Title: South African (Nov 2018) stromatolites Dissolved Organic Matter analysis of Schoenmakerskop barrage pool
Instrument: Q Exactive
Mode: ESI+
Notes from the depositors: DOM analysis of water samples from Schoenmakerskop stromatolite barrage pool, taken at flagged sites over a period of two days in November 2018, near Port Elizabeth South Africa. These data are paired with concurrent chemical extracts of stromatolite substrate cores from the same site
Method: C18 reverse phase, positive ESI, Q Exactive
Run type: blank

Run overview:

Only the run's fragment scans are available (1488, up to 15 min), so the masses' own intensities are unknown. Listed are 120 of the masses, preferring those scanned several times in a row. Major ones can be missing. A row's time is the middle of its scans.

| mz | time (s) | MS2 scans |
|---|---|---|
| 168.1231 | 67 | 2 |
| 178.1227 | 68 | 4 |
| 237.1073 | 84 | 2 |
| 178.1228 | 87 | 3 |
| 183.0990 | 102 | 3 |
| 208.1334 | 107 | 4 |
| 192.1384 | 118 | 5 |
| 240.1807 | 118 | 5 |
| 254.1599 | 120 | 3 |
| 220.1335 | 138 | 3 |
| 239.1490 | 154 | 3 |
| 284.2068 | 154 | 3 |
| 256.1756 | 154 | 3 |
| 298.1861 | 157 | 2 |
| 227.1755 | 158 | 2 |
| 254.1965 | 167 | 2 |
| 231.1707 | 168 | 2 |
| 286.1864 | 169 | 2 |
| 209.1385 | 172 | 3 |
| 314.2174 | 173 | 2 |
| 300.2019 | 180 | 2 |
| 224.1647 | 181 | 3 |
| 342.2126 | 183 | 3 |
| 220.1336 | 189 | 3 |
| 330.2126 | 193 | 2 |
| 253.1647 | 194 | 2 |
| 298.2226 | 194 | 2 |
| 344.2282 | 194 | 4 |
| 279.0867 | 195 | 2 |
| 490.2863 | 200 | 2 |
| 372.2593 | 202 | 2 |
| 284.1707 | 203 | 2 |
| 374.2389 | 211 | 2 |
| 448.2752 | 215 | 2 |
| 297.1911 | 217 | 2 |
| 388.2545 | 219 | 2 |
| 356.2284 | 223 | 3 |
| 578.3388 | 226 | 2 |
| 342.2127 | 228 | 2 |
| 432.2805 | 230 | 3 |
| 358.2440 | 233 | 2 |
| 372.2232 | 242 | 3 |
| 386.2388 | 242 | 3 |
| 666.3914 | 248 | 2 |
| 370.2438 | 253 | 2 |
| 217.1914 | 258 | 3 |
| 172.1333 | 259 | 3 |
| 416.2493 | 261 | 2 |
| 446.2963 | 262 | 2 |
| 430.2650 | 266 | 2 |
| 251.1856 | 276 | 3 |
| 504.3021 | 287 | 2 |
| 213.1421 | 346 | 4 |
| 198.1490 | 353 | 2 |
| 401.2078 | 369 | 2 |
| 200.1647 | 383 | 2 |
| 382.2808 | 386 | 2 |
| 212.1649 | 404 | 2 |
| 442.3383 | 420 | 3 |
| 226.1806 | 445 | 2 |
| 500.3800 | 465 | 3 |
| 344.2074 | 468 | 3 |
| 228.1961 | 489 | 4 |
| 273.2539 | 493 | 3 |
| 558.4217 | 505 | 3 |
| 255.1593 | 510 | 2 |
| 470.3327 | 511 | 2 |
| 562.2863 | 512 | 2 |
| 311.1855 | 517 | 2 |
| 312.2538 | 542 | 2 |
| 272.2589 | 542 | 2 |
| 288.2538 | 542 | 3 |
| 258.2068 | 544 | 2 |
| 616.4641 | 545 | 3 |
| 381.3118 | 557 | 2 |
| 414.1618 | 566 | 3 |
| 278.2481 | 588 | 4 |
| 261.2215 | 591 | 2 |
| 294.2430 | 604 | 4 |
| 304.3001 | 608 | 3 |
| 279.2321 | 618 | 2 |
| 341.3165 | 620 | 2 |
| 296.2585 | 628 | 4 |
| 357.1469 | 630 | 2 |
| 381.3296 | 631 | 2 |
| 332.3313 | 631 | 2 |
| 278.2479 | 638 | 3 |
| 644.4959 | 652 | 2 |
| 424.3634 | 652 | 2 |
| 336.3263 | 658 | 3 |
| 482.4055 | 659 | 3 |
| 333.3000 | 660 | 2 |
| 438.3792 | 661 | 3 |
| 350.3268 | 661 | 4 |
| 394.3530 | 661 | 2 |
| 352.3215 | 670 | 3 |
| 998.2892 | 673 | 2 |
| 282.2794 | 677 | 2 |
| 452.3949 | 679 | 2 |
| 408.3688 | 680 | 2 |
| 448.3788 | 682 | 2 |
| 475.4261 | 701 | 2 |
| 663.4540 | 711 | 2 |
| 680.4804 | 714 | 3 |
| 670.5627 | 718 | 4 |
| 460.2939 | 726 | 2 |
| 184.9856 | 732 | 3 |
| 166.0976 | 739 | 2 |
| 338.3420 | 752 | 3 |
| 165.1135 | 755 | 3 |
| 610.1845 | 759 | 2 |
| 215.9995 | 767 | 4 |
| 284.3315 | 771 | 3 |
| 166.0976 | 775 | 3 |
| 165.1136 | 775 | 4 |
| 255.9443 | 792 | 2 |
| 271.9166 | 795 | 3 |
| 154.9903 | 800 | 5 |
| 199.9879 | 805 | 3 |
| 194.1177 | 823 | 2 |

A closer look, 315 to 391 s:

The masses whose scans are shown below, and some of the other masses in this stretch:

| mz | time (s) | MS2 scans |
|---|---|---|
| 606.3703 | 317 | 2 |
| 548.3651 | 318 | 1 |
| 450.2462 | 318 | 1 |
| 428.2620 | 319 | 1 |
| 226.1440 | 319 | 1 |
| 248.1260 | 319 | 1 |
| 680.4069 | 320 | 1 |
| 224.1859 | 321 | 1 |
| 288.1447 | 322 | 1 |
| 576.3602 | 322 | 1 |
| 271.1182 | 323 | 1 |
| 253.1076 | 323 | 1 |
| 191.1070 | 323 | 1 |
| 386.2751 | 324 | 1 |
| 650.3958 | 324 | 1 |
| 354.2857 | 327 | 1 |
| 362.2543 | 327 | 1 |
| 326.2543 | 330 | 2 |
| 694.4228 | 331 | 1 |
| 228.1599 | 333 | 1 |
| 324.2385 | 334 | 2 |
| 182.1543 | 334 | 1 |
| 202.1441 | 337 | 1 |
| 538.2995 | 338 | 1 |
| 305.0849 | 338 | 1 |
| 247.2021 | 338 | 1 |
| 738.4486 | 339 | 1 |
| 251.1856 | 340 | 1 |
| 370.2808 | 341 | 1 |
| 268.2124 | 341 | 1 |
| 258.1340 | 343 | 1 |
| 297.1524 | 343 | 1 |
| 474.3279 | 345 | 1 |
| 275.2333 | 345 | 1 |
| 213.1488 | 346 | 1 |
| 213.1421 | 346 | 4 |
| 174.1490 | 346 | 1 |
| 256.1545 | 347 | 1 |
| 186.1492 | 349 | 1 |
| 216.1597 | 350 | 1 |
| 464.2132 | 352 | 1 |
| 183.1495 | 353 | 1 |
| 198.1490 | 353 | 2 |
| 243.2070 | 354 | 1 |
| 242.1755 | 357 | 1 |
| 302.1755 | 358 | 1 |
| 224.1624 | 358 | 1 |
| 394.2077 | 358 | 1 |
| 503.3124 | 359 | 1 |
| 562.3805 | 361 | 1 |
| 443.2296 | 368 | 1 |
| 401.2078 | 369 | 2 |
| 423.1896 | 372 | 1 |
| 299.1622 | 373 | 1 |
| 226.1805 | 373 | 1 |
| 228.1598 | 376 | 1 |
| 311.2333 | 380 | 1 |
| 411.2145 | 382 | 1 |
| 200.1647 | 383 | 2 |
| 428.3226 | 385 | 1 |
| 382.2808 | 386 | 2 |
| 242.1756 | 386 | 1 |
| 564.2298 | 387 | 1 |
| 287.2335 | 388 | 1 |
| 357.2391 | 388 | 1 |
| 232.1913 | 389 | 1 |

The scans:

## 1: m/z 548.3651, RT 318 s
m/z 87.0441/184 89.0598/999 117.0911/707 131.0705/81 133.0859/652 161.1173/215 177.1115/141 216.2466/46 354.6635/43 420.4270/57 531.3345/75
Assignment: Best ion formula, uncertain: C24H54NO12+. The call may need more than this one scan. (p = 0.66).
Fragment ions:
- 177.1115 C8H17O4+
- 161.1173 C8H17O3+
- 133.0859 C6H13O3+
- 131.0705 C6H11O3+
- 117.0911 C6H13O2+
- 89.0598 C4H9O2+
- 87.0441 C4H7O2+

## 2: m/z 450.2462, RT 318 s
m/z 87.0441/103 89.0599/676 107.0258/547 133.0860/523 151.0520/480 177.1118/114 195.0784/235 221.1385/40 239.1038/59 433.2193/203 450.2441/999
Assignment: Likely OCCOCCOCCOCCOCCOCCOCCOCCOCCCl (C18H37ClO9, [M+NH4]+). (p = 0.77). Likely class: Organooxygen compounds.
Fragment ions:
- 450.2441 C18H41ClNO9+ (precursor)
- 433.2193 C18H38ClO9+ (loss of NH3)
- 239.1038 C10H20ClO4+
- 221.1385 C10H21O5+
- 195.0784 C8H16ClO3+
- 177.1118 C8H17O4+
- 151.0520 C6H12ClO2+
- 133.0860 C6H13O3+
- 107.0258 C4H8ClO+
- 89.0599 C4H9O2+
- 87.0441 C4H7O2+
Chance of each structure for C18H37ClO9 [M+NH4]+:
- 77% OCCOCCOCCOCCOCCOCCOCCOCCOCCCl
- 23% none of these

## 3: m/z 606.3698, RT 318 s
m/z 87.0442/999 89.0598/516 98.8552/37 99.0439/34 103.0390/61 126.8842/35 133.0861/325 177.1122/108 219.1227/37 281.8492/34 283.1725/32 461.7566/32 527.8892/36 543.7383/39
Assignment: Ion C26H56NO14+, likely [M+NH4]+ of C26H52O14; structure open. (p = 0.98). Likely class: Carboxylic acids and derivatives.
Fragment ions:
- 177.1122 C8H17O4+
- 133.0861 C6H13O3+
- 103.0390 C4H7O3+
- 89.0598 C4H9O2+
- 87.0442 C4H7O2+
Chance of each structure for C26H52O14 [M+NH4]+:
- 23% CC(=O)OCCOCCOCCOCCOCCOCCOCCOCCOCCOCCOCCOCCO (in silico)
- 77% none of these

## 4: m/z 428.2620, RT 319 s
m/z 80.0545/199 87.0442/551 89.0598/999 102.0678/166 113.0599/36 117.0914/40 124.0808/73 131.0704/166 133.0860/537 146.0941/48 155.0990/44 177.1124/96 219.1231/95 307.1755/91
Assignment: Fragments with one fitting formula: 133.0860 C6H13O3+, 131.0704 C6H11O3+, 89.0598 C4H9O2+, 87.0442 C4H7O2+. Tentative formulas, best first: C20H39NNaO7+, score 0.17.

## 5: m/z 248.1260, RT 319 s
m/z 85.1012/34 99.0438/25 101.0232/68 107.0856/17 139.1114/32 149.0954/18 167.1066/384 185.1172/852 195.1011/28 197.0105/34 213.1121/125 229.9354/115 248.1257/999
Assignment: Best ion formula, uncertain: C12H19NNaO3+. (p = 0.79).
Fragment ions:
- 248.1257 C12H19NNaO3+ (precursor)
- 185.1172 C10H17O3+ (loss of C2H2NNa)
- 167.1066 C10H15O2+ (loss of C2H4NNaO)
- 101.0232 C4H5O3+

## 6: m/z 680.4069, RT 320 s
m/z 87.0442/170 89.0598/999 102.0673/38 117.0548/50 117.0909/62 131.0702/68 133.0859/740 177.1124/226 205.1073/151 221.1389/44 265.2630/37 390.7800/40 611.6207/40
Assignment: Ion C29H62NO16+, likely [M+NH4]+ of C29H58O16; structure open. (p = 0.83). Likely class: Carboxylic acids and derivatives.
Fragment ions:
- 221.1389 C10H21O5+
- 205.1073 C9H17O5+
- 177.1124 C8H17O4+
- 133.0859 C6H13O3+
- 131.0702 C6H11O3+
- 117.0909 C6H13O2+
- 117.0548 C5H9O3+
- 89.0598 C4H9O2+
- 87.0442 C4H7O2+
Chance of each structure for C29H58O16 [M+NH4]+:
- 21% O=C(O)CCOCCOCCOCCOCCOCCOCCOCCOCCOCCOCCOCCOCCOCCO
- 11% COC(=O)COCCOCCOCCOCCOCCOCCOCCOCCOCCOCCOCCOCCOCCO
- 4% O=COCCOCCOCCOCCOCCOCCOCCOCCOCCOCCOCCOCCOCCOCCO (in silico)
- 64% none of these

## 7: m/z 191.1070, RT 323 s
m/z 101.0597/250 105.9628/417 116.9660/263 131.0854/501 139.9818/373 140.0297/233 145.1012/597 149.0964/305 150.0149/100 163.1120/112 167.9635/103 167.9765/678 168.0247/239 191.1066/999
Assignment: The ion is C12H15O2+. Possibly formed in the source.

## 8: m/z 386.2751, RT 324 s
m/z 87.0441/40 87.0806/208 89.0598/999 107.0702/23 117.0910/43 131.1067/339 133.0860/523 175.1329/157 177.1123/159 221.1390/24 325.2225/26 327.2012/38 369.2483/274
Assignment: Tentatively CCCOCCOCCOCCOCCOCCOCCOCCO (C17H36O8, [M+NH4]+). (p = 0.63). Likely class: Organooxygen compounds.
Fragment ions:
- 369.2483 C17H37O8+ (loss of NH3)
- 177.1123 C8H17O4+
- 175.1329 C9H19O3+
- 133.0860 C6H13O3+
- 131.1067 C7H15O2+
- 117.0910 C6H13O2+
- 89.0598 C4H9O2+
- 87.0806 C5H11O+
Chance of each structure for C17H36O8 [M+NH4]+:
- 63% CCCOCCOCCOCCOCCOCCOCCOCCO
- 6% CC(C)OCCOCCOCCOCCOCCOCCOCCO
- 31% none of these

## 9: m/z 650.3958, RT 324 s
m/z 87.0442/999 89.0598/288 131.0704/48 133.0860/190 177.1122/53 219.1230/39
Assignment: Likely CC(=O)OCCOCCOCCOCCOCCOCCOCCOCCOCCOCCOCCOCCOCCO (C28H56O15, [M+NH4]+). (p = 0.75). Likely class: Carboxylic acids and derivatives.
Fragment ions:
- 177.1122 C8H17O4+
- 133.0860 C6H13O3+
- 131.0704 C6H11O3+
- 89.0598 C4H9O2+
- 87.0442 C4H7O2+
Chance of each structure for C28H56O15 [M+NH4]+:
- 75% CC(=O)OCCOCCOCCOCCOCCOCCOCCOCCOCCOCCOCCOCCOCCO
- 25% none of these

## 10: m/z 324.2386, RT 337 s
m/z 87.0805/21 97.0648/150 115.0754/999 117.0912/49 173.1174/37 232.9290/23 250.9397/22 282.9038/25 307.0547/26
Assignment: Ion C15H34NO6+, likely [M+NH4]+ of C15H30O6; structure open. (p = 0.96).
Fragment ions:
- 117.0912 C6H13O2+
- 115.0754 C6H11O2+
- 97.0648 C6H9O+

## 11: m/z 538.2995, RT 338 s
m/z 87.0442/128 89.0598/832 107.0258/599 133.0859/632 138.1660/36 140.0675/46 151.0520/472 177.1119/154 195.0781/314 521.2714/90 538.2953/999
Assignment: Neutral losses: NH3 to 521.2714. Fragments with one fitting formula: 133.0859 C6H13O3+, 89.0598 C4H9O2+, 87.0442 C4H7O2+. Tentative formulas, best first: C21H49NO12P+, score 0.15.

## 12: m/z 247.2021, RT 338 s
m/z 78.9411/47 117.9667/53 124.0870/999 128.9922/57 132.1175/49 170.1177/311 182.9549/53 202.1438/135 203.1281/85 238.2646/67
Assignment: Neutral losses: C2H7N to 202.1438.

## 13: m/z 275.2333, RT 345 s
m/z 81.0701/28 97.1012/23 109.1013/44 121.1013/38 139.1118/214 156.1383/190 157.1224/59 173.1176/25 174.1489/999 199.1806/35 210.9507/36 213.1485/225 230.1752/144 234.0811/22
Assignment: Best ion formula, uncertain: C14H31N2O3+. This ion alone may not settle the call. (p = 0.51).
Fragment ions:
- 230.1752 C12H24NO3+ (loss of C2H7N)
- 174.1489 C9H20NO2+
- 157.1224 C9H17O2+
- 156.1383 C9H18NO+
- 139.1118 C9H15O+
- 109.1013 C8H13+

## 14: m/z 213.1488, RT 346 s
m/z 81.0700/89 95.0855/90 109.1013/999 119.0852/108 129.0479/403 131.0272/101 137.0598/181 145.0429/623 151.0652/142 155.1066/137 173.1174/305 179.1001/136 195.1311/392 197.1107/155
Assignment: Fragments with one fitting formula: 173.1174 C9H17O3+, 155.1066 C9H15O2+, 109.1013 C8H13+, 95.0855 C7H11+, 81.0700 C6H9+.

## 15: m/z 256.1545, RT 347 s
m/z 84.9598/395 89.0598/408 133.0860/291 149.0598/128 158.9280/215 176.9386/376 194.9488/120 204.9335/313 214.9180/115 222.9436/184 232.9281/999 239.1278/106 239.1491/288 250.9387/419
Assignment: Likely inorganic or metal-containing ion. (p = 0.80)

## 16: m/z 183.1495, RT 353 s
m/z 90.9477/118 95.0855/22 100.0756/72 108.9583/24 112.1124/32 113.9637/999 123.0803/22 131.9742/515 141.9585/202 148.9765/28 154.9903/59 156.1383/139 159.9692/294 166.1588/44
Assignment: Best ion formula, uncertain: C10H19N2O+. A better scan would help confirm this. Some main peaks are unassigned, so the spectrum may be mixed.

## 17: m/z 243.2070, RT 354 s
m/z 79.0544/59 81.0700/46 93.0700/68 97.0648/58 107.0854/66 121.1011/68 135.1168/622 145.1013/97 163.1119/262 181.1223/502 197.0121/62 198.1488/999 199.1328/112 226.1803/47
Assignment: Best ion formula, uncertain: C13H27N2O2+. This ion alone may not settle the call. (p = 0.79).
Fragment ions:
- 226.1803 C13H24NO2+ (loss of NH3)
- 198.1488 C11H20NO2+ (loss of C2H7N)
- 135.1168 C10H15+
- 121.1011 C9H13+
- 107.0854 C8H11+
- 97.0648 C6H9O+
- 93.0700 C7H9+
- 81.0700 C6H9+
- 79.0544 C6H7+

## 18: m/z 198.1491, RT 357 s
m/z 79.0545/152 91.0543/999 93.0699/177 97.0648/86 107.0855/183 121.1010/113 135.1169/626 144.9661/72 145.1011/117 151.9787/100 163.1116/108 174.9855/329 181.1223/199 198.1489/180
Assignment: The ion is C11H20NO2+. (p = 0.99).
Fragment ions:
- 198.1489 C11H20NO2+ (precursor)
- 181.1223 C11H17O2+ (loss of NH3)
- 163.1116 C11H15O+ (loss of H2O + NH3)
- 145.1011 C11H13+ (loss of 2 H2O + NH3)
- 135.1169 C10H15+ (loss of CH5NO2)
- 121.1010 C9H13+ (loss of C2H7NO2)
- 107.0855 C8H11+ (loss of C3H9NO2)
- 97.0648 C6H9O+
- 93.0699 C7H9+
- 91.0543 C7H7+
- 79.0545 C6H7+

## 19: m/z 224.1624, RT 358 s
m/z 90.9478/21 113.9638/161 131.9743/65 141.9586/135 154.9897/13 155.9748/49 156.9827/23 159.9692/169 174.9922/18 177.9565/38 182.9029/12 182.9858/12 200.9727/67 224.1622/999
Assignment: Likely inorganic or metal-containing ion. (p = 0.80)

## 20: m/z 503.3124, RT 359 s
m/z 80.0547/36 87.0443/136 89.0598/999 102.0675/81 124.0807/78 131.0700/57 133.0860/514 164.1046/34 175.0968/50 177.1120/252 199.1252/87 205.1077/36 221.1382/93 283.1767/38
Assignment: Fragments with one fitting formula: 133.0860 C6H13O3+, 131.0700 C6H11O3+, 89.0598 C4H9O2+, 87.0443 C4H7O2+. Tentative formulas, best first: C26H48O7P+, score 0.10.

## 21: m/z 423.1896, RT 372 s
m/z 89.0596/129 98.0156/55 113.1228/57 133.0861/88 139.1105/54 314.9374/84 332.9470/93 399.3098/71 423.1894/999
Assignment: Best ion formula, uncertain: C22H28N2NaO5+. This ion alone may not settle the call.

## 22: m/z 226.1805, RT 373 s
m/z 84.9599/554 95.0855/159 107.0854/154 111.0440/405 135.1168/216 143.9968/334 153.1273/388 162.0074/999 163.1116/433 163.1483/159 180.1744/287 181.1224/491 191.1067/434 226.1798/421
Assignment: Best ion formula, uncertain: C13H24NO2+. (p = 0.80).
Fragment ions:
- 226.1798 C13H24NO2+ (precursor)
- 181.1224 C11H17O2+ (loss of C2H7N)
- 180.1744 C12H22N+ (loss of CH2O2)
- 163.1483 C12H19+ (loss of CH5NO2)
- 163.1116 C11H15O+
- 153.1273 C10H17O+ (loss of C3H7NO)
- 135.1168 C10H15+ (loss of C3H9NO2)
- 111.0440 C6H7O2+
- 107.0854 C8H11+
- 95.0855 C7H11+

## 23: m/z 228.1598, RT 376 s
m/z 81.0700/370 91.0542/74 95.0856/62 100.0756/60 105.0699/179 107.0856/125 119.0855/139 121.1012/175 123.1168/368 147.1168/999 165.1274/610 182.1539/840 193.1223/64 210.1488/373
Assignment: Tentatively the lipid FA 12:2;O2 amide (C12H21NO3, [M+H]+). (p = 0.51).
Fragment ions:
- 210.1488 C12H20NO2+ (loss of H2O)
- 193.1223 C12H17O2+ (loss of H2O + NH3)
- 182.1539 C11H20NO+ (loss of CH2O2)
- 165.1274 C11H17O+ (loss of CH5NO2)
- 147.1168 C11H15+
- 123.1168 C9H15+
- 121.1012 C9H13+
- 119.0855 C9H11+
- 107.0856 C8H11+
- 105.0699 C8H9+
- 100.0756 C5H10NO+
- 95.0856 C7H11+
- 91.0542 C7H7+
- 81.0700 C6H9+

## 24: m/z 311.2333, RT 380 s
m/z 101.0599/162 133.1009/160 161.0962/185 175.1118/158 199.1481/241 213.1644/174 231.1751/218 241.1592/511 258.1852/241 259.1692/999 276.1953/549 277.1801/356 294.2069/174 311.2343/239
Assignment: Neutral losses: NH3 to 294.2069, H2O + NH3 to 276.1953. Tentative formulas, best first: C17H31N2O3+, score 0.87. If right, neutral C17H30N2O3, [M+H]+. Assuming C17H31N2O3+: fragment formulas: 294.2069 C17H28NO3+, 276.1953 C17H26NO2+, 258.1852 C17H24NO+, 231.1751 C16H23O+, 213.1644 C16H21+, 199.1481 C15H19+, 161.0962 C11H13O+, 133.1009 C10H13+, 101.0599 C5H9O2+.

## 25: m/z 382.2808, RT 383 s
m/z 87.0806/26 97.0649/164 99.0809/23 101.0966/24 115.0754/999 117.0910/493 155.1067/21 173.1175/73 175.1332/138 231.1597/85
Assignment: Ion C18H40NO7+, likely [M+NH4]+ of C18H36O7; structure open. (p = 0.99). Likely class: Organooxygen compounds.
Fragment ions:
- 175.1332 C9H19O3+
- 173.1175 C9H17O3+
- 117.0910 C6H13O2+
- 115.0754 C6H11O2+
- 97.0649 C6H9O+
Chance of each structure for C18H36O7 [M+NH4]+:
- 7% CC(O)COC(C)COC(C)COC(C)COC(C)COCC1CO1 (in silico)
- 4% CC(O)COC(C)COCC(C)OCC(C)OCC1COC(C)(C)O1
- 3% CC(=O)COCC(C)OCC(C)OCC(C)OCC(C)OCC(C)O (in silico)
- 86% none of these

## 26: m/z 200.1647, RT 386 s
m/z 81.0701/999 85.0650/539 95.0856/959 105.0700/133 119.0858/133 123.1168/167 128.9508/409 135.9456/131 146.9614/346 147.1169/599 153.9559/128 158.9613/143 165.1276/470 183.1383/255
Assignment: The ion is C11H22NO2+. (p = 0.96).
Fragment ions:
- 183.1383 C11H19O2+ (loss of NH3)
- 165.1276 C11H17O+ (loss of H2O + NH3)
- 147.1169 C11H15+ (loss of 2 H2O + NH3)
- 123.1168 C9H15+ (loss of C2H7NO2)
- 119.0858 C9H11+
- 105.0700 C8H9+
- 95.0856 C7H11+
- 85.0650 C5H9O+
- 81.0701 C6H9+

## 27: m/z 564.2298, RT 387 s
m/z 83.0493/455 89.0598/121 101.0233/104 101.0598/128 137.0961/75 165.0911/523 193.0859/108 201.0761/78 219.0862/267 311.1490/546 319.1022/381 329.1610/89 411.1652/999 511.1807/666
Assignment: Fragments with one fitting formula: 165.0911 C10H13O2+, 137.0961 C9H13O+, 101.0598 C5H9O2+, 101.0233 C4H5O3+, 89.0598 C4H9O2+, 83.0493 C5H7O+.

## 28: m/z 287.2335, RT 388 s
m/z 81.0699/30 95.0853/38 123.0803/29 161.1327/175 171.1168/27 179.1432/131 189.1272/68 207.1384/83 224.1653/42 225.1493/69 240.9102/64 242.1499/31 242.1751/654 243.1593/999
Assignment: Neutral losses: C2H7N to 242.1751.

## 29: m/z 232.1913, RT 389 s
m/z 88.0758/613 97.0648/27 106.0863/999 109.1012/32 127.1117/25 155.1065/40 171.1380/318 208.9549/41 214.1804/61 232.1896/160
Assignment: Likely N,N-bis(2-hydroxyethyl)octanamide, CCCCCCCC(=O)N(CCO)CCO (C12H25NO3, [M+H]+). (p = 0.78). Likely class: Fatty Acyls.
Fragment ions:
- 232.1896 C12H26NO3+ (precursor)
- 214.1804 C12H24NO2+ (loss of H2O)
- 171.1380 C10H19O2+ (loss of C2H7NO)
- 155.1065 C9H15O2+
- 106.0863 C4H12NO2+
- 88.0758 C4H10NO+
Chance of each structure for C12H25NO3 [M+H]+:
- 78% N,N-bis(2-hydroxyethyl)octanamide, CCCCCCCC(=O)N(CCO)CCO
- 22% none of these

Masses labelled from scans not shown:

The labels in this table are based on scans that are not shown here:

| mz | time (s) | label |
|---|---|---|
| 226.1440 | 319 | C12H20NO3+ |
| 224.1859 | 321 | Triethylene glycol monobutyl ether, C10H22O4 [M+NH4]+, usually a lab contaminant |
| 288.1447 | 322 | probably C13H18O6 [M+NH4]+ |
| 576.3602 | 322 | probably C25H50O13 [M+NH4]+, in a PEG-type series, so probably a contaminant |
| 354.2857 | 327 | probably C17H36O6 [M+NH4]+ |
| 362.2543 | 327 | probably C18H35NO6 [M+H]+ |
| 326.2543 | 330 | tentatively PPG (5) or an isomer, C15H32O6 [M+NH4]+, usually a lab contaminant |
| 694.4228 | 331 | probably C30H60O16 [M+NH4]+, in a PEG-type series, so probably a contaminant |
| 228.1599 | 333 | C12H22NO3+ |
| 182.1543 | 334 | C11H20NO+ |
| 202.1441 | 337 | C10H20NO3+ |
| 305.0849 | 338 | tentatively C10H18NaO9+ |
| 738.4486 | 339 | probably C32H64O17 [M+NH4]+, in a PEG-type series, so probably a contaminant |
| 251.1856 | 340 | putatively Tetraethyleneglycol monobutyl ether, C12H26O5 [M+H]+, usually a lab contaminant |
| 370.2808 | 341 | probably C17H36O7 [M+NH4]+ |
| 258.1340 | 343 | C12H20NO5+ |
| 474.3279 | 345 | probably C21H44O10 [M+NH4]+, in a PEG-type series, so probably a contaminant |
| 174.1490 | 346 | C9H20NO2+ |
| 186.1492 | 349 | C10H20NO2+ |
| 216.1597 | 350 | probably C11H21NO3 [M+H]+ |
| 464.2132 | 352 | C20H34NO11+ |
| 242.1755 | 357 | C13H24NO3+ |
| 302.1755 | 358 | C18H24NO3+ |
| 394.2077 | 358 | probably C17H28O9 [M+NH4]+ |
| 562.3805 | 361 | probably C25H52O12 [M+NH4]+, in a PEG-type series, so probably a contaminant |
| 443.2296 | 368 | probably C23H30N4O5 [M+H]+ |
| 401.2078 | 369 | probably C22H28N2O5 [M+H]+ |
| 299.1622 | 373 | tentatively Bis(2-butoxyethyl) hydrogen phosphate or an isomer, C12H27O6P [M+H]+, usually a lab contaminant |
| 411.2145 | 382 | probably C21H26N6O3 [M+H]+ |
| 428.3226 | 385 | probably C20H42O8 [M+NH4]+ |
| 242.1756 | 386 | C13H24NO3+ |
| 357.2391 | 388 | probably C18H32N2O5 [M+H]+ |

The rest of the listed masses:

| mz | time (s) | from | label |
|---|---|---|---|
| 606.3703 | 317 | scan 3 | probably C26H52O14 [M+NH4]+, in a PEG-type series, so probably a contaminant |
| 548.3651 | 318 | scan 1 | tentatively C24H54NO12+ |
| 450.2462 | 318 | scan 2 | likely OCCOCCOCCOCCOCCOCCOCCOCCOCCCl, C18H37ClO9 [M+NH4]+, usually a lab contaminant |
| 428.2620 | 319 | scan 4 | unlabelled |
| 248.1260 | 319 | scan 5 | tentatively C12H19NNaO3+ |
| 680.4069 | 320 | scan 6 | probably C29H58O16 [M+NH4]+ |
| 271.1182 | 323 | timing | probably [M+H]+ of the molecule that gives 288.1447 (C13H18O6) |
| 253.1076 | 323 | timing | probably [M+H-H2O]+ of the molecule that gives 288.1447 (C13H18O6) |
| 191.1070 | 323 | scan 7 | probably C12H15O2+ |
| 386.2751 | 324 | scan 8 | tentatively CCCOCCOCCOCCOCCOCCOCCOCCO, C17H36O8 [M+NH4]+, usually a lab contaminant |
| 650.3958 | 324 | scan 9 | likely CC(=O)OCCOCCOCCOCCOCCOCCOCCOCCOCCOCCOCCOCCOCCO, C28H56O15 [M+NH4]+, usually a lab contaminant |
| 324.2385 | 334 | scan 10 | probably C15H30O6 [M+NH4]+ |
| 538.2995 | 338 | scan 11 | unlabelled |
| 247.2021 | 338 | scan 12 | unlabelled |
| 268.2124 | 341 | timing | probably [M+NH4]+ of the molecule that gives 251.1856 (putatively Tetraethyleneglycol monobutyl ether), usually a lab contaminant |
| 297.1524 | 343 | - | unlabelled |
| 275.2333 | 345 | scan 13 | tentatively C14H31N2O3+ |
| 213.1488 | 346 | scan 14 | unlabelled |
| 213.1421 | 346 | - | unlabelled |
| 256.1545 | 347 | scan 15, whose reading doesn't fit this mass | unlabelled |
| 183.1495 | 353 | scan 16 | tentatively C10H19N2O+ (the spectrum may be mixed) |
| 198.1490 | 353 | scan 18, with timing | probably [M+H-H2O]+ of the molecule that gives 216.1597 (C11H21NO3) |
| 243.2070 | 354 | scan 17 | tentatively C13H27N2O2+ |
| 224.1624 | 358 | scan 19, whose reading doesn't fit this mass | unlabelled |
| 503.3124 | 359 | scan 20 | unlabelled |
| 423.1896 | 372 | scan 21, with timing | probably [M+Na]+ of the molecule that gives 401.2078 (C22H28N2O5) |
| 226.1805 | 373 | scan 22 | tentatively C13H24NO2+ |
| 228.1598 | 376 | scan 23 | tentatively FA 12:2;O2 amide, C12H21NO3 [M+H]+ |
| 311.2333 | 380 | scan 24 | unlabelled |
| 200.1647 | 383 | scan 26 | C11H22NO2+ |
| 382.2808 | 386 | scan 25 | probably C18H36O7 [M+NH4]+ |
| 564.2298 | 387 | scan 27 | unlabelled |
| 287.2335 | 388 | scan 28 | unlabelled |
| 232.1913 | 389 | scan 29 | likely N,N-bis(2-hydroxyethyl)octanamide, C12H25NO3 [M+H]+, usually a lab contaminant |

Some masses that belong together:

- At 322 s, 3 masses probably come from one molecule, C13H18O6: 288.1447 [M+NH4]+, 271.1182 [M+H]+ and 253.1076 [M+H-H2O]+.
- At 340 s, 2 masses probably come from one molecule, putatively Tetraethyleneglycol monobutyl ether (C12H26O5), usually a lab contaminant: 251.1856 [M+H]+ and 268.2124 [M+NH4]+.
- At 350 s, 2 masses probably come from one molecule, C11H21NO3: 216.1597 [M+H]+ and 198.1490 [M+H-H2O]+.
- At 369 s, 2 masses probably come from one molecule, C22H28N2O5: 401.2078 [M+H]+ and 423.1896 [M+Na]+.